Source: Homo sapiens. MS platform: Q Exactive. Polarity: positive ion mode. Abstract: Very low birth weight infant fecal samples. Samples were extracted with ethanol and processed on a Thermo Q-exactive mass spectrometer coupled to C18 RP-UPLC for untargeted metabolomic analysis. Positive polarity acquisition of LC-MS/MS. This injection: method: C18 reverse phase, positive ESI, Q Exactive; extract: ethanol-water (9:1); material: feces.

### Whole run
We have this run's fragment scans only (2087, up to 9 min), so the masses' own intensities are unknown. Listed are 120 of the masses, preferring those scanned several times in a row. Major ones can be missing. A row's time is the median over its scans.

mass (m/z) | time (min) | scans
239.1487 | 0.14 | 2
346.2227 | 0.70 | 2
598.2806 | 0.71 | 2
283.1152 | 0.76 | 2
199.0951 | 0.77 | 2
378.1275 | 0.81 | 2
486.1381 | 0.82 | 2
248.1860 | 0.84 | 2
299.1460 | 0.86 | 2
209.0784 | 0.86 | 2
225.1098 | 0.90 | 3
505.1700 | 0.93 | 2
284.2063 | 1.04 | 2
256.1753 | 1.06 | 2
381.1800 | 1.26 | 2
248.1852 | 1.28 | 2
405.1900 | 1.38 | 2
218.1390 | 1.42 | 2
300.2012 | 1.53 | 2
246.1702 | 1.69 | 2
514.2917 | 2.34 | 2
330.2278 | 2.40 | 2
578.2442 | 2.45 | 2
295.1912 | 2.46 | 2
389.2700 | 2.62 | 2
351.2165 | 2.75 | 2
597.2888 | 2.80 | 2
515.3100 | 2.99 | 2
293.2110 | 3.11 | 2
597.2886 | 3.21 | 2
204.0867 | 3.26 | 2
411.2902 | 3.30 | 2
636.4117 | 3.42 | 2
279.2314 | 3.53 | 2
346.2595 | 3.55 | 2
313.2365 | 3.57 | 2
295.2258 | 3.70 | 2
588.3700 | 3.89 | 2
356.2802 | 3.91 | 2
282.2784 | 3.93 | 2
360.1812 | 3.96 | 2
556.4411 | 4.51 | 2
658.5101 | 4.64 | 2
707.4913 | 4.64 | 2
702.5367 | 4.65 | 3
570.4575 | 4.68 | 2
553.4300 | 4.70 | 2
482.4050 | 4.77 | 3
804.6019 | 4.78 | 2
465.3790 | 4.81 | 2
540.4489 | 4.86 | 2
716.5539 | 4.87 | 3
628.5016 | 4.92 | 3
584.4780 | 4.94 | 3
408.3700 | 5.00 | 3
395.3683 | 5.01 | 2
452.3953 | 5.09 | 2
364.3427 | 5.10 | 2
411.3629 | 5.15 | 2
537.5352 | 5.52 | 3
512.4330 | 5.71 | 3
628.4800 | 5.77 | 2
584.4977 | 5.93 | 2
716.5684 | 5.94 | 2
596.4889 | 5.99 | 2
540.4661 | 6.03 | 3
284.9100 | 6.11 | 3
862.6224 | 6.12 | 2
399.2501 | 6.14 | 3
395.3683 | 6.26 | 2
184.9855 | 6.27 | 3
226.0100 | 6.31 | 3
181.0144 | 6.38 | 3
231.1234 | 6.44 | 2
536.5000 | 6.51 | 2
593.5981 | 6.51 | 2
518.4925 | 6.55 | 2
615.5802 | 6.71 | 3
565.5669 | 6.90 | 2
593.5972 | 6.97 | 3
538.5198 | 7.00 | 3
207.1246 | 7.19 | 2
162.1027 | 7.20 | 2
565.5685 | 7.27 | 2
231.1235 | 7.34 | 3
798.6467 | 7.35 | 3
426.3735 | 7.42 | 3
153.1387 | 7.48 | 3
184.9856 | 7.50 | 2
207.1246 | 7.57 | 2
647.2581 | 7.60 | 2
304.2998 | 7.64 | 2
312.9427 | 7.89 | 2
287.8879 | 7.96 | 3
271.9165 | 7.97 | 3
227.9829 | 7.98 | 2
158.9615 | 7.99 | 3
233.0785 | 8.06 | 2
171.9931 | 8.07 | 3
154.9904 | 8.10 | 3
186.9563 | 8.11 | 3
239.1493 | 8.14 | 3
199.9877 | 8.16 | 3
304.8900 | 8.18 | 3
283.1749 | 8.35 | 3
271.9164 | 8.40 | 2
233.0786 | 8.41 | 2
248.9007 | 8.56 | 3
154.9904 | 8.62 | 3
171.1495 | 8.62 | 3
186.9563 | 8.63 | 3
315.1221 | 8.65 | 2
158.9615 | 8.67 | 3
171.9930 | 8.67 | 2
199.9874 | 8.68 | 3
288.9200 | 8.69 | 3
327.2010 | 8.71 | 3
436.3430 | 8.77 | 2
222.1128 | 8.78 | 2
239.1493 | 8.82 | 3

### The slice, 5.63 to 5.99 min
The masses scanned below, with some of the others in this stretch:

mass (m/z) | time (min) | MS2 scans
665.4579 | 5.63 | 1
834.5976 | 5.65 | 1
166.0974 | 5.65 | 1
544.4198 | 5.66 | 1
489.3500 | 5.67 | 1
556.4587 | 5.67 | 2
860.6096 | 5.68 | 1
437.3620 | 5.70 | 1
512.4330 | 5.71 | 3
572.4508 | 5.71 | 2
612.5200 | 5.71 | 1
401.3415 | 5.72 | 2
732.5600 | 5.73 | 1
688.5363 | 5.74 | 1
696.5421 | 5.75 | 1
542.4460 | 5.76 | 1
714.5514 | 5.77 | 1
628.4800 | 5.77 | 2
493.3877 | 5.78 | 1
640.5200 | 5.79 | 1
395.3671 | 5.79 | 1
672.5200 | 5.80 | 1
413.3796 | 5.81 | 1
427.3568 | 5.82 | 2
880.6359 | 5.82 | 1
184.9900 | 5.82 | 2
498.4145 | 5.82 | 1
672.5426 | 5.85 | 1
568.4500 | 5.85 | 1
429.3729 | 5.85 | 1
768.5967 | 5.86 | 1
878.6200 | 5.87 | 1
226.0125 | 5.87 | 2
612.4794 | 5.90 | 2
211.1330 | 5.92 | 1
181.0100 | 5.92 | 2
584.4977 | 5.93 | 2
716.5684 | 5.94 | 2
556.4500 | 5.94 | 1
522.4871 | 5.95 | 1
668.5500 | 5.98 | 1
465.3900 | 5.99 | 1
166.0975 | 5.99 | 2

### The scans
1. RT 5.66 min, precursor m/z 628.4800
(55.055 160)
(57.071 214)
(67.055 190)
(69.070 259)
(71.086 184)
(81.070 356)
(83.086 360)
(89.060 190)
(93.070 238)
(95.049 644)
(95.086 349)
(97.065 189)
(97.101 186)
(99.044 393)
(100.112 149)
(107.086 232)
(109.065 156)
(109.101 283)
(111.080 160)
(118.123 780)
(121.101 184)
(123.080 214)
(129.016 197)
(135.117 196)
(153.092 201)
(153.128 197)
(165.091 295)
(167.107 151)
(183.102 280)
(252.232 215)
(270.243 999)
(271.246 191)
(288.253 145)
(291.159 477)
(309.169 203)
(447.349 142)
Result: Best ion formula, uncertain: C35H66NO8+. Estimated probability 0.51.
Assigned peaks: 55.055 C4H7+ | 57.071 C4H9+ | 67.055 C5H7+ | 69.070 C5H9+ | 71.086 C5H11+ | 81.070 C6H9+ | 83.086 C6H11+ | 93.070 C7H9+ | 95.049 C6H7O+ | 95.086 C7H11+ | 97.065 C6H9O+ | 97.101 C7H13+ | 99.044 C5H7O2+ | 107.086 C8H11+ | 109.065 C7H9O+ | 109.101 C8H13+ | 111.080 C7H11O+ | 123.080 C8H11O+ | 135.117 C10H15+ | 153.092 C9H13O2+ | 153.128 C10H17O+ | 165.091 C10H13O2+ | 167.107 C10H15O2+ | 183.102 C10H15O3+ | 252.232 C16H30NO+ | 270.243 C16H32NO2+ | 288.253 C16H34NO3+ | 291.159 C17H23O4+ | 309.169 C17H25O5+

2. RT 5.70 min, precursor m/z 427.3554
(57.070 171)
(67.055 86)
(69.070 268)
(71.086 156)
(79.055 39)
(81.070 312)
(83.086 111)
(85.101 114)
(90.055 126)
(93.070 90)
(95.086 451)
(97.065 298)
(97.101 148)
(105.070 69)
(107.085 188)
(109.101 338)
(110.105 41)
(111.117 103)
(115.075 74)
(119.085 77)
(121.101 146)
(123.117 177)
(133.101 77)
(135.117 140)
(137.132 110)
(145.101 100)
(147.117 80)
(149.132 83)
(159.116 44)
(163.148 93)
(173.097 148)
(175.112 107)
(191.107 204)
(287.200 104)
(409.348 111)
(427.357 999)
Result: The ion is C29H47O2+. Estimated probability 0.98. Likely class: Steroids and steroid derivatives.
Assigned peaks: 57.070 C4H9+ | 67.055 C5H7+ | 69.070 C5H9+ | 71.086 C5H11+ | 79.055 C6H7+ | 81.070 C6H9+ | 83.086 C6H11+ | 85.101 C6H13+ | 93.070 C7H9+ | 95.086 C7H11+ | 97.065 C6H9O+ | 97.101 C7H13+ | 105.070 C8H9+ | 107.085 C8H11+ | 109.101 C8H13+ | 111.117 C8H15+ | 115.075 C6H11O2+ | 119.085 C9H11+ | 123.117 C9H15+ | 133.101 C10H13+ | 135.117 C10H15+ | 137.132 C10H17+ | 145.101 C11H13+ | 147.117 C11H15+ | 149.132 C11H17+ | 159.116 C12H15+ | 163.148 C12H19+ | 173.097 C12H13O+ | 175.112 C12H15O+ | 191.107 C12H15O2+ | 287.200 C19H27O2+ | 409.348 C29H45O+ (H2O lost) | 427.357 precursor
Ranked candidates for C29H46O2 [M+H]+: CCC(CCC(C)C1CCC2(C)C1CCC1C2CC(=O)C2=CC(=O)CCC21C)C(C)C: 0.07 | CCC(CCC(C)C1CCC2C3=CC(=O)C4CC(=O)CCC4(C)C3CCC21C)C(C)C (in silico): 0.06 | something else: 0.87

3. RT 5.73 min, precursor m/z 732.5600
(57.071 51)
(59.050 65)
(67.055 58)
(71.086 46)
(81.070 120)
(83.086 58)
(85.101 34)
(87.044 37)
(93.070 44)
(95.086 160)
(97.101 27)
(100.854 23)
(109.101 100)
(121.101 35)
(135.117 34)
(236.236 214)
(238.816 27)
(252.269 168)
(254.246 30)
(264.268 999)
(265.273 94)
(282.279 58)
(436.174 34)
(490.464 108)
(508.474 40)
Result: Best ion formula, uncertain: C40H78NO10+. Estimated probability 0.53.
Assigned peaks: 57.071 C4H9+ | 59.050 C3H7O+ | 67.055 C5H7+ | 71.086 C5H11+ | 81.070 C6H9+ | 83.086 C6H11+ | 93.070 C7H9+ | 95.086 C7H11+ | 109.101 C8H13+ | 236.236 C16H30N+ | 252.269 C17H34N+ | 264.268 C18H34N+ | 282.279 C18H36NO+ | 490.464 C32H60NO2+

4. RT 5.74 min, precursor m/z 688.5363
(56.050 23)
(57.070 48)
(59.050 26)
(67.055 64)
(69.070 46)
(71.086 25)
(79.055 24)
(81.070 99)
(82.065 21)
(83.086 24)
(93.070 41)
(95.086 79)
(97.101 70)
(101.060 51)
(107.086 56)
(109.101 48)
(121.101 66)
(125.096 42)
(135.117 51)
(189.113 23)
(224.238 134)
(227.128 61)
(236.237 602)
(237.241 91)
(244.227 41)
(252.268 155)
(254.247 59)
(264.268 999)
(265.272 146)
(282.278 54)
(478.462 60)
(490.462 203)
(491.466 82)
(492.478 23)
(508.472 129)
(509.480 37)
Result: Probably HexCer 32:1;O3, C38H73NO9, as [M+H]+. Estimated probability 0.73.
Assigned peaks: 57.070 C4H9+ | 67.055 C5H7+ | 69.070 C5H9+ | 81.070 C6H9+ | 93.070 C7H9+ | 95.086 C7H11+ | 97.101 C7H13+ | 101.060 C5H9O2+ | 107.086 C8H11+ | 109.101 C8H13+ | 125.096 C8H13O+ | 135.117 C10H15+ | 224.238 C15H30N+ | 227.128 C12H19O4+ | 236.237 C16H30N+ | 244.227 C14H30NO2+ | 252.268 C17H34N+ | 254.247 C16H32NO+ | 264.268 C18H34N+ | 282.278 C18H36NO+ | 478.462 C31H60NO2+ | 490.462 C32H60NO2+ | 508.472 C32H62NO3+

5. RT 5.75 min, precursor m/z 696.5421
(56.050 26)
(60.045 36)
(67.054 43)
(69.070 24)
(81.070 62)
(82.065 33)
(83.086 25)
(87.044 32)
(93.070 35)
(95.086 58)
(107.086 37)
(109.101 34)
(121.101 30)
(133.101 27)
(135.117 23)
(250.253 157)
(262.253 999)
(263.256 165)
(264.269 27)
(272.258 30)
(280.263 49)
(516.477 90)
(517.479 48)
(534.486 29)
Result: Ion C40H74NO8+, likely [M+H]+ of C40H73NO8; structure open. Estimated probability 0.95. Likely class: Sphingolipids.
Assigned peaks: 67.054 C5H7+ | 81.070 C6H9+ | 95.086 C7H11+ | 250.253 C17H32N+ | 262.253 C18H32N+ | 280.263 C18H34NO+ | 516.477 C34H62NO2+ | 517.479 C38H61+

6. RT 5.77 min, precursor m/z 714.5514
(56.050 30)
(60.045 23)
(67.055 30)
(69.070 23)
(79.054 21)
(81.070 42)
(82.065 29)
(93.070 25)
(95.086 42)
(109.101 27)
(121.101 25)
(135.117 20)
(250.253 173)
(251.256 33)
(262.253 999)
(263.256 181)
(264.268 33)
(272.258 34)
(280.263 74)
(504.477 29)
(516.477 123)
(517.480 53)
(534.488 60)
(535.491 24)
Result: Tentatively the lipid HexCer 34:2;O3 (C40H75NO9, [M+H]+). Estimated probability 0.52.
Assigned peaks: 81.070 C6H9+ | 95.086 C7H11+ | 250.253 C17H32N+ | 262.253 C18H32N+ | 280.263 C18H34NO+ | 516.477 C34H62NO2+ | 534.488 C34H64NO3+

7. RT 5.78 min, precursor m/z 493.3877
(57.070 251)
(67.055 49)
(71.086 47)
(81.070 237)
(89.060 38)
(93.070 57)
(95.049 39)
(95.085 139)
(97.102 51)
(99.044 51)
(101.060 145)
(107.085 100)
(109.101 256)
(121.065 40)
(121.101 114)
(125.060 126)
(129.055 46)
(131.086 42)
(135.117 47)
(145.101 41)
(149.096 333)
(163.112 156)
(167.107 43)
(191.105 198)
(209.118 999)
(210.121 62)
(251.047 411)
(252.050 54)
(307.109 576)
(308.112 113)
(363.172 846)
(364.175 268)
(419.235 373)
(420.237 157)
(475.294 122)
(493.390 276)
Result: Low-mass fragments fit 125.060 C7H9O2+, 109.101 C8H13+, 107.085 C8H11+, 101.060 C5H9O2+, 97.102 C7H13+, 95.085 C7H11+, 93.070 C7H9+, 81.070 C6H9+, 57.070 C4H9+. No formula scored well. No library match.

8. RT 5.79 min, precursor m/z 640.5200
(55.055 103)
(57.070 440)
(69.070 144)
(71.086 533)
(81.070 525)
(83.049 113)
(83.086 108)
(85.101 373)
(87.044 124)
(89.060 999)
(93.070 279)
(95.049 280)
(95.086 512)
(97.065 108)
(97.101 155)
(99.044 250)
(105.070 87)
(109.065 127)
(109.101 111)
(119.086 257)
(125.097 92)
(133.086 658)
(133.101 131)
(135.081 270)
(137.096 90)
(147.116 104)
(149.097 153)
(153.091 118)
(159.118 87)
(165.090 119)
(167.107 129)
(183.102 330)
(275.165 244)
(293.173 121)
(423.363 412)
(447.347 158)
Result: Low-mass fragments fit 149.097 C10H13O+, 147.116 C11H15+, 133.101 C10H13+, 125.097 C8H13O+, 119.086 C9H11+, 109.101 C8H13+, 105.070 C8H9+, 97.101 C7H13+, 95.086 C7H11+, 93.070 C7H9+, 89.060 C4H9O2+, 87.044 C4H7O2+, 85.101 C6H13+, 83.086 C6H11+, 81.070 C6H9+, 71.086 C5H11+, 69.070 C5H9+, 57.070 C4H9+, 55.055 C4H7+. Commonly read as 89.060 (polyethylene glycol unit), though other structures fit. No formula scored well. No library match.

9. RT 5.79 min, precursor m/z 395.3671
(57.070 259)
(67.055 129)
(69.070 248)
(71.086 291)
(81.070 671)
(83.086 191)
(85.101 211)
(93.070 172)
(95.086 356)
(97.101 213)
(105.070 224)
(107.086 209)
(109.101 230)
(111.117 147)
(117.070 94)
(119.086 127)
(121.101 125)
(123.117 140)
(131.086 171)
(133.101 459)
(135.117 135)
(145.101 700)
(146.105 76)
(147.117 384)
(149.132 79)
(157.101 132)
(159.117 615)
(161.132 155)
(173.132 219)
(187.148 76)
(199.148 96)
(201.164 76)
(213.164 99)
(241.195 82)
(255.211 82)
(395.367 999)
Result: Ion C29H47+, likely [M+H-2H2O]+ of C29H50O2; structure open. Estimated probability 0.86. Likely class: Steroids and steroid derivatives.
Assigned peaks: 57.070 C4H9+ | 67.055 C5H7+ | 69.070 C5H9+ | 71.086 C5H11+ | 81.070 C6H9+ | 83.086 C6H11+ | 85.101 C6H13+ | 93.070 C7H9+ | 95.086 C7H11+ | 97.101 C7H13+ | 105.070 C8H9+ | 107.086 C8H11+ | 109.101 C8H13+ | 111.117 C8H15+ | 117.070 C9H9+ | 119.086 C9H11+ | 123.117 C9H15+ | 131.086 C10H11+ | 133.101 C10H13+ | 135.117 C10H15+ | 145.101 C11H13+ | 147.117 C11H15+ | 149.132 C11H17+ | 157.101 C12H13+ | 159.117 C12H15+ | 161.132 C12H17+ | 173.132 C13H17+ | 187.148 C14H19+ | 199.148 C15H19+ | 201.164 C15H21+ | 213.164 C16H21+ | 241.195 C18H25+ | 255.211 C19H27+ | 395.367 precursor

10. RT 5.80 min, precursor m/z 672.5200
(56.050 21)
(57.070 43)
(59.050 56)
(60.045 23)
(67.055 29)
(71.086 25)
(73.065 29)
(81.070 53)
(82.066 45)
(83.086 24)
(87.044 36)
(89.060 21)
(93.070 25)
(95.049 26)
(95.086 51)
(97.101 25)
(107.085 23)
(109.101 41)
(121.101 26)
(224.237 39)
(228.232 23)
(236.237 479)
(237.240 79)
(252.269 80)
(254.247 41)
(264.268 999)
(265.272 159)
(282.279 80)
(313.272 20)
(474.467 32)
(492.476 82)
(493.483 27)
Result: Tentative formulas, best first: C41H70NO6+, score 0.55. Top candidate: [M+NH4]+ of C41H66O6. Assuming C41H70NO6+: fragments: 492.476 C32H62NO2+, 282.279 C18H36NO+, 264.268 C18H34N+, 254.247 C16H32NO+, 252.269 C17H34N+, 236.237 C16H30N+, 109.101 C8H13+, 95.086 C7H11+, 81.070 C6H9+, 59.050 C3H7O+, 57.070 C4H9+. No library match.

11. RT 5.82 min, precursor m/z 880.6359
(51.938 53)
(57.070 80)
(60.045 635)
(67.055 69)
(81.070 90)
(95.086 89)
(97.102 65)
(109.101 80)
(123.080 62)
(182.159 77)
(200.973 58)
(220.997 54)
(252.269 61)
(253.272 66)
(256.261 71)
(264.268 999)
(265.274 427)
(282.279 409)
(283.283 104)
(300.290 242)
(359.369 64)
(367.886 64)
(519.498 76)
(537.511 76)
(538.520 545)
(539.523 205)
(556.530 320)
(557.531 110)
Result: Precursor loses C12H20O10 to 556.530. Low-mass fragments fit 109.101 C8H13+, 97.102 C7H13+, 95.086 C7H11+, 81.070 C6H9+, 67.055 C5H7+, 60.045 C2H6NO+, 57.070 C4H9+. No formula scored well. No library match. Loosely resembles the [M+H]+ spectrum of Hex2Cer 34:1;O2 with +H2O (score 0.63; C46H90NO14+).

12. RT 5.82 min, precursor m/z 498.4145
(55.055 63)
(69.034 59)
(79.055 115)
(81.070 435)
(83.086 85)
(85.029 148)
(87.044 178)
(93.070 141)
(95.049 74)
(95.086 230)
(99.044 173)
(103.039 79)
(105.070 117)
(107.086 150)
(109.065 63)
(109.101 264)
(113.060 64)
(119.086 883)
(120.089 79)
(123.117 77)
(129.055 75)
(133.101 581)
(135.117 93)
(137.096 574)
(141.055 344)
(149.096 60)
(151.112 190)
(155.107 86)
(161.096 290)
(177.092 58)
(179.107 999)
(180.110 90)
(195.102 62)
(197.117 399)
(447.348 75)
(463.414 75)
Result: Best ion formula, uncertain: C29H56NO5+. Estimated probability 0.56.
Assigned peaks: 55.055 C4H7+ | 69.034 C4H5O+ | 79.055 C6H7+ | 81.070 C6H9+ | 83.086 C6H11+ | 85.029 C4H5O2+ | 87.044 C4H7O2+ | 93.070 C7H9+ | 95.049 C6H7O+ | 95.086 C7H11+ | 99.044 C5H7O2+ | 103.039 C4H7O3+ | 105.070 C8H9+ | 107.086 C8H11+ | 109.065 C7H9O+ | 109.101 C8H13+ | 113.060 C6H9O2+ | 119.086 C9H11+ | 123.117 C9H15+ | 129.055 C6H9O3+ | 133.101 C10H13+ | 135.117 C10H15+ | 137.096 C9H13O+ | 141.055 C7H9O3+ | 149.096 C10H13O+ | 151.112 C10H15O+ | 155.107 C9H15O2+ | 161.096 C11H13O+ | 177.092 C11H13O2+ | 179.107 C11H15O2+ | 195.102 C11H15O3+ | 197.117 C11H17O3+

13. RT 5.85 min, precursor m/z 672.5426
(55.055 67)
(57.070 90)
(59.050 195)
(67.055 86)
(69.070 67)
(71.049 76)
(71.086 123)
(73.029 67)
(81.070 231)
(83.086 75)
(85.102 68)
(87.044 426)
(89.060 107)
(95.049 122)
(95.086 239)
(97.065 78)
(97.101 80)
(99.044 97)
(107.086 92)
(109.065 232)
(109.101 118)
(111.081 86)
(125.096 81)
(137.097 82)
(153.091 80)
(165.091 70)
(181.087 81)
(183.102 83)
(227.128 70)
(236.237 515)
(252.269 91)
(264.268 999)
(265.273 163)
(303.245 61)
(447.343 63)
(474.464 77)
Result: Level 3: HexCer 32:1;O2 | C38H73NO8 | [M+H]+.
Assigned peaks: 55.055 C4H7+ | 57.070 C4H9+ | 59.050 C3H7O+ | 67.055 C5H7+ | 69.070 C5H9+ | 71.049 C4H7O+ | 71.086 C5H11+ | 73.029 C3H5O2+ | 81.070 C6H9+ | 83.086 C6H11+ | 85.102 C6H13+ | 87.044 C4H7O2+ | 95.049 C6H7O+ | 95.086 C7H11+ | 97.065 C6H9O+ | 97.101 C7H13+ | 99.044 C5H7O2+ | 107.086 C8H11+ | 109.065 C7H9O+ | 109.101 C8H13+ | 111.081 C7H11O+ | 125.096 C8H13O+ | 153.091 C9H13O2+ | 165.091 C10H13O2+ | 181.087 C10H13O3+ | 183.102 C10H15O3+ | 227.128 C12H19O4+ | 236.237 C16H30N+ | 252.269 C17H34N+ | 264.268 C18H34N+

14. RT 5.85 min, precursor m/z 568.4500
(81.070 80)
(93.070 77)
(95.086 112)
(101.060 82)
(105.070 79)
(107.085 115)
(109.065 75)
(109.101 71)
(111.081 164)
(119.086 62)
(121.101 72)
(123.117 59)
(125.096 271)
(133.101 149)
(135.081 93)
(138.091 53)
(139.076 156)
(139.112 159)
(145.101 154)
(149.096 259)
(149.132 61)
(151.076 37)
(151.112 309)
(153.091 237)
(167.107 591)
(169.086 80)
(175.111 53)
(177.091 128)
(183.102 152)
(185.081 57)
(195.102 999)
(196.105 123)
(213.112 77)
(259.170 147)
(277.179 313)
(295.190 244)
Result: Low-mass fragments fit 149.132 C11H17+, 145.101 C11H13+, 133.101 C10H13+, 123.117 C9H15+, 119.086 C9H11+, 109.101 C8H13+, 107.085 C8H11+, 105.070 C8H9+, 95.086 C7H11+, 93.070 C7H9+, 81.070 C6H9+. Tentative formulas, best first: C33H63NO4P+, score 0.13. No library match.

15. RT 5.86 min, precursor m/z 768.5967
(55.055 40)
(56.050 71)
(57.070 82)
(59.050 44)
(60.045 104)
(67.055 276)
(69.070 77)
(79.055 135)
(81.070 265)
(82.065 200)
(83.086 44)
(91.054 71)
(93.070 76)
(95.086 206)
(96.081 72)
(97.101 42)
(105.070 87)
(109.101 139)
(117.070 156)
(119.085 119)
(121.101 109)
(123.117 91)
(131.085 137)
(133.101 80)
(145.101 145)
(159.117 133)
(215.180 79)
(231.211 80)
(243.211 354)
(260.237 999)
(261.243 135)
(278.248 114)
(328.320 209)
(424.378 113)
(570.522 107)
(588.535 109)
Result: Tentatively the lipid HexCer 38:3;O3 (C44H81NO9, [M+H]+). Estimated probability 0.87.
Assigned peaks: 55.055 C4H7+ | 56.050 C3H6N+ | 57.070 C4H9+ | 59.050 C3H7O+ | 60.045 C2H6NO+ | 67.055 C5H7+ | 69.070 C5H9+ | 79.055 C6H7+ | 81.070 C6H9+ | 82.065 C5H8N+ | 83.086 C6H11+ | 91.054 C7H7+ | 93.070 C7H9+ | 95.086 C7H11+ | 96.081 C6H10N+ | 97.101 C7H13+ | 105.070 C8H9+ | 109.101 C8H13+ | 117.070 C9H9+ | 119.085 C9H11+ | 123.117 C9H15+ | 131.085 C10H11+ | 133.101 C10H13+ | 145.101 C11H13+ | 159.117 C12H15+ | 215.180 C16H23+ | 231.211 C17H27+ | 243.211 C18H27+ | 260.237 C18H30N+ | 278.248 C18H32NO+ | 328.320 C20H42NO2+ | 424.378 C26H50NO3+ | 588.535 C38H70NO3+

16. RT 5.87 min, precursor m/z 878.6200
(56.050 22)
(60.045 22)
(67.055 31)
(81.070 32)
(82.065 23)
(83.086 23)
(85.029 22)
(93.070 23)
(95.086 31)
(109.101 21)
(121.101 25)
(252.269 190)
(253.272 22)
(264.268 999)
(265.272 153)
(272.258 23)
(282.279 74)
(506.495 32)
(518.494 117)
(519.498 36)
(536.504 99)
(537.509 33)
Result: Tentatively the lipid Hex2Cer 34:1;O3 (C46H87NO14, [M+H]+). Estimated probability 0.72.
Assigned peaks: 252.269 C17H34N+ | 264.268 C18H34N+ | 282.279 C18H36NO+ | 518.494 C34H64NO2+ | 536.504 C34H66NO3+

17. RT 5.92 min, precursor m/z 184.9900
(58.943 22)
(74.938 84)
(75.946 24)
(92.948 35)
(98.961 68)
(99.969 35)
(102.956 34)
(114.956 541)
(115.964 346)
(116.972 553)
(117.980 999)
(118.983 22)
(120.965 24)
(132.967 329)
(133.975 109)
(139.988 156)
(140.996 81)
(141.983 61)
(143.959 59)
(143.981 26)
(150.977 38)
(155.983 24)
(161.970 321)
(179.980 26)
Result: Reads as inorganic or metal-containing ion. Estimated probability 0.80.

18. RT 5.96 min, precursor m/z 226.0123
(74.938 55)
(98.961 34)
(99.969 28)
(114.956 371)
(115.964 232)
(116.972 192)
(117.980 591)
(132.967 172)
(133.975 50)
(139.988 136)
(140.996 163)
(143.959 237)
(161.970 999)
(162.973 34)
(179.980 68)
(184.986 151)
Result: Reads as inorganic or metal-containing ion. Estimated probability 0.80.

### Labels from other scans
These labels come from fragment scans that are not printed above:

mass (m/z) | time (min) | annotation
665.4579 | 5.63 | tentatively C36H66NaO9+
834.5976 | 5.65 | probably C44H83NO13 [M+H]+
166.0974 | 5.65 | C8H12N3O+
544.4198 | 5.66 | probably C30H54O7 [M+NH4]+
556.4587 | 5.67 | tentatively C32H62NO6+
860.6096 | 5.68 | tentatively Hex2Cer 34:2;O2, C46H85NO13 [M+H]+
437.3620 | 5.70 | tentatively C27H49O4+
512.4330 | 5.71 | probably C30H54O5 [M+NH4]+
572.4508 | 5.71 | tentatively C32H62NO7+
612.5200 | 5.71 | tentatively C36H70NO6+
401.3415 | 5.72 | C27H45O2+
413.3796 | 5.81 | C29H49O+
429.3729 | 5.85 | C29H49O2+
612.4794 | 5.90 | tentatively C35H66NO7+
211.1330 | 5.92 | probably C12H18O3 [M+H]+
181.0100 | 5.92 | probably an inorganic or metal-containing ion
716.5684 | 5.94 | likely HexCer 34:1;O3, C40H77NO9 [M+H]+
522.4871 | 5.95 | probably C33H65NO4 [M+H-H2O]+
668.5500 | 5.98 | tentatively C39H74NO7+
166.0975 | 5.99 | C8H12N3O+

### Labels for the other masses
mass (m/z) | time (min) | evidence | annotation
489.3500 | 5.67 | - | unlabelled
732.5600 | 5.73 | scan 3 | tentatively C40H78NO10+
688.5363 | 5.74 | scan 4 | likely HexCer 32:1;O3, C38H73NO9 [M+H]+
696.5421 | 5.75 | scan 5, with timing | probably [M+H-H2O]+ of the molecule that gives 714.5514 (tentatively HexCer 34:2;O3)
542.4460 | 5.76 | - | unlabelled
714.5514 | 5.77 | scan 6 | tentatively HexCer 34:2;O3, C40H75NO9 [M+H]+
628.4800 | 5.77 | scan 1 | tentatively C35H66NO8+
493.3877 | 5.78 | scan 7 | unlabelled
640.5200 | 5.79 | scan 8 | unlabelled
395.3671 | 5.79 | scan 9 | probably C29H50O2 [M+H-2H2O]+
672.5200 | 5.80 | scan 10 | unlabelled
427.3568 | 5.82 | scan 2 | C29H47O2+
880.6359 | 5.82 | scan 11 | unlabelled
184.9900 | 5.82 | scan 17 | probably an inorganic or metal-containing ion
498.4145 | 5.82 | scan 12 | tentatively C29H56NO5+
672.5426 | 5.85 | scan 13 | HexCer 32:1;O2, C38H73NO8 [M+H]+
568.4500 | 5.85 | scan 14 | unlabelled
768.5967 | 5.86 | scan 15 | tentatively HexCer 38:3;O3, C44H81NO9 [M+H]+
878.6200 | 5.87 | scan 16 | tentatively Hex2Cer 34:1;O3, C46H87NO14 [M+H]+
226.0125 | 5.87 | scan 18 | probably an inorganic or metal-containing ion
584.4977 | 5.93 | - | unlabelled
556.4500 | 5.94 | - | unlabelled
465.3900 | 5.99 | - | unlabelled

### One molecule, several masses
- At 5.77 min, 2 masses probably come from one molecule, tentatively HexCer 34:2;O3 (C40H75NO9): 714.5514 [M+H]+ and 696.5421 [M+H-H2O]+.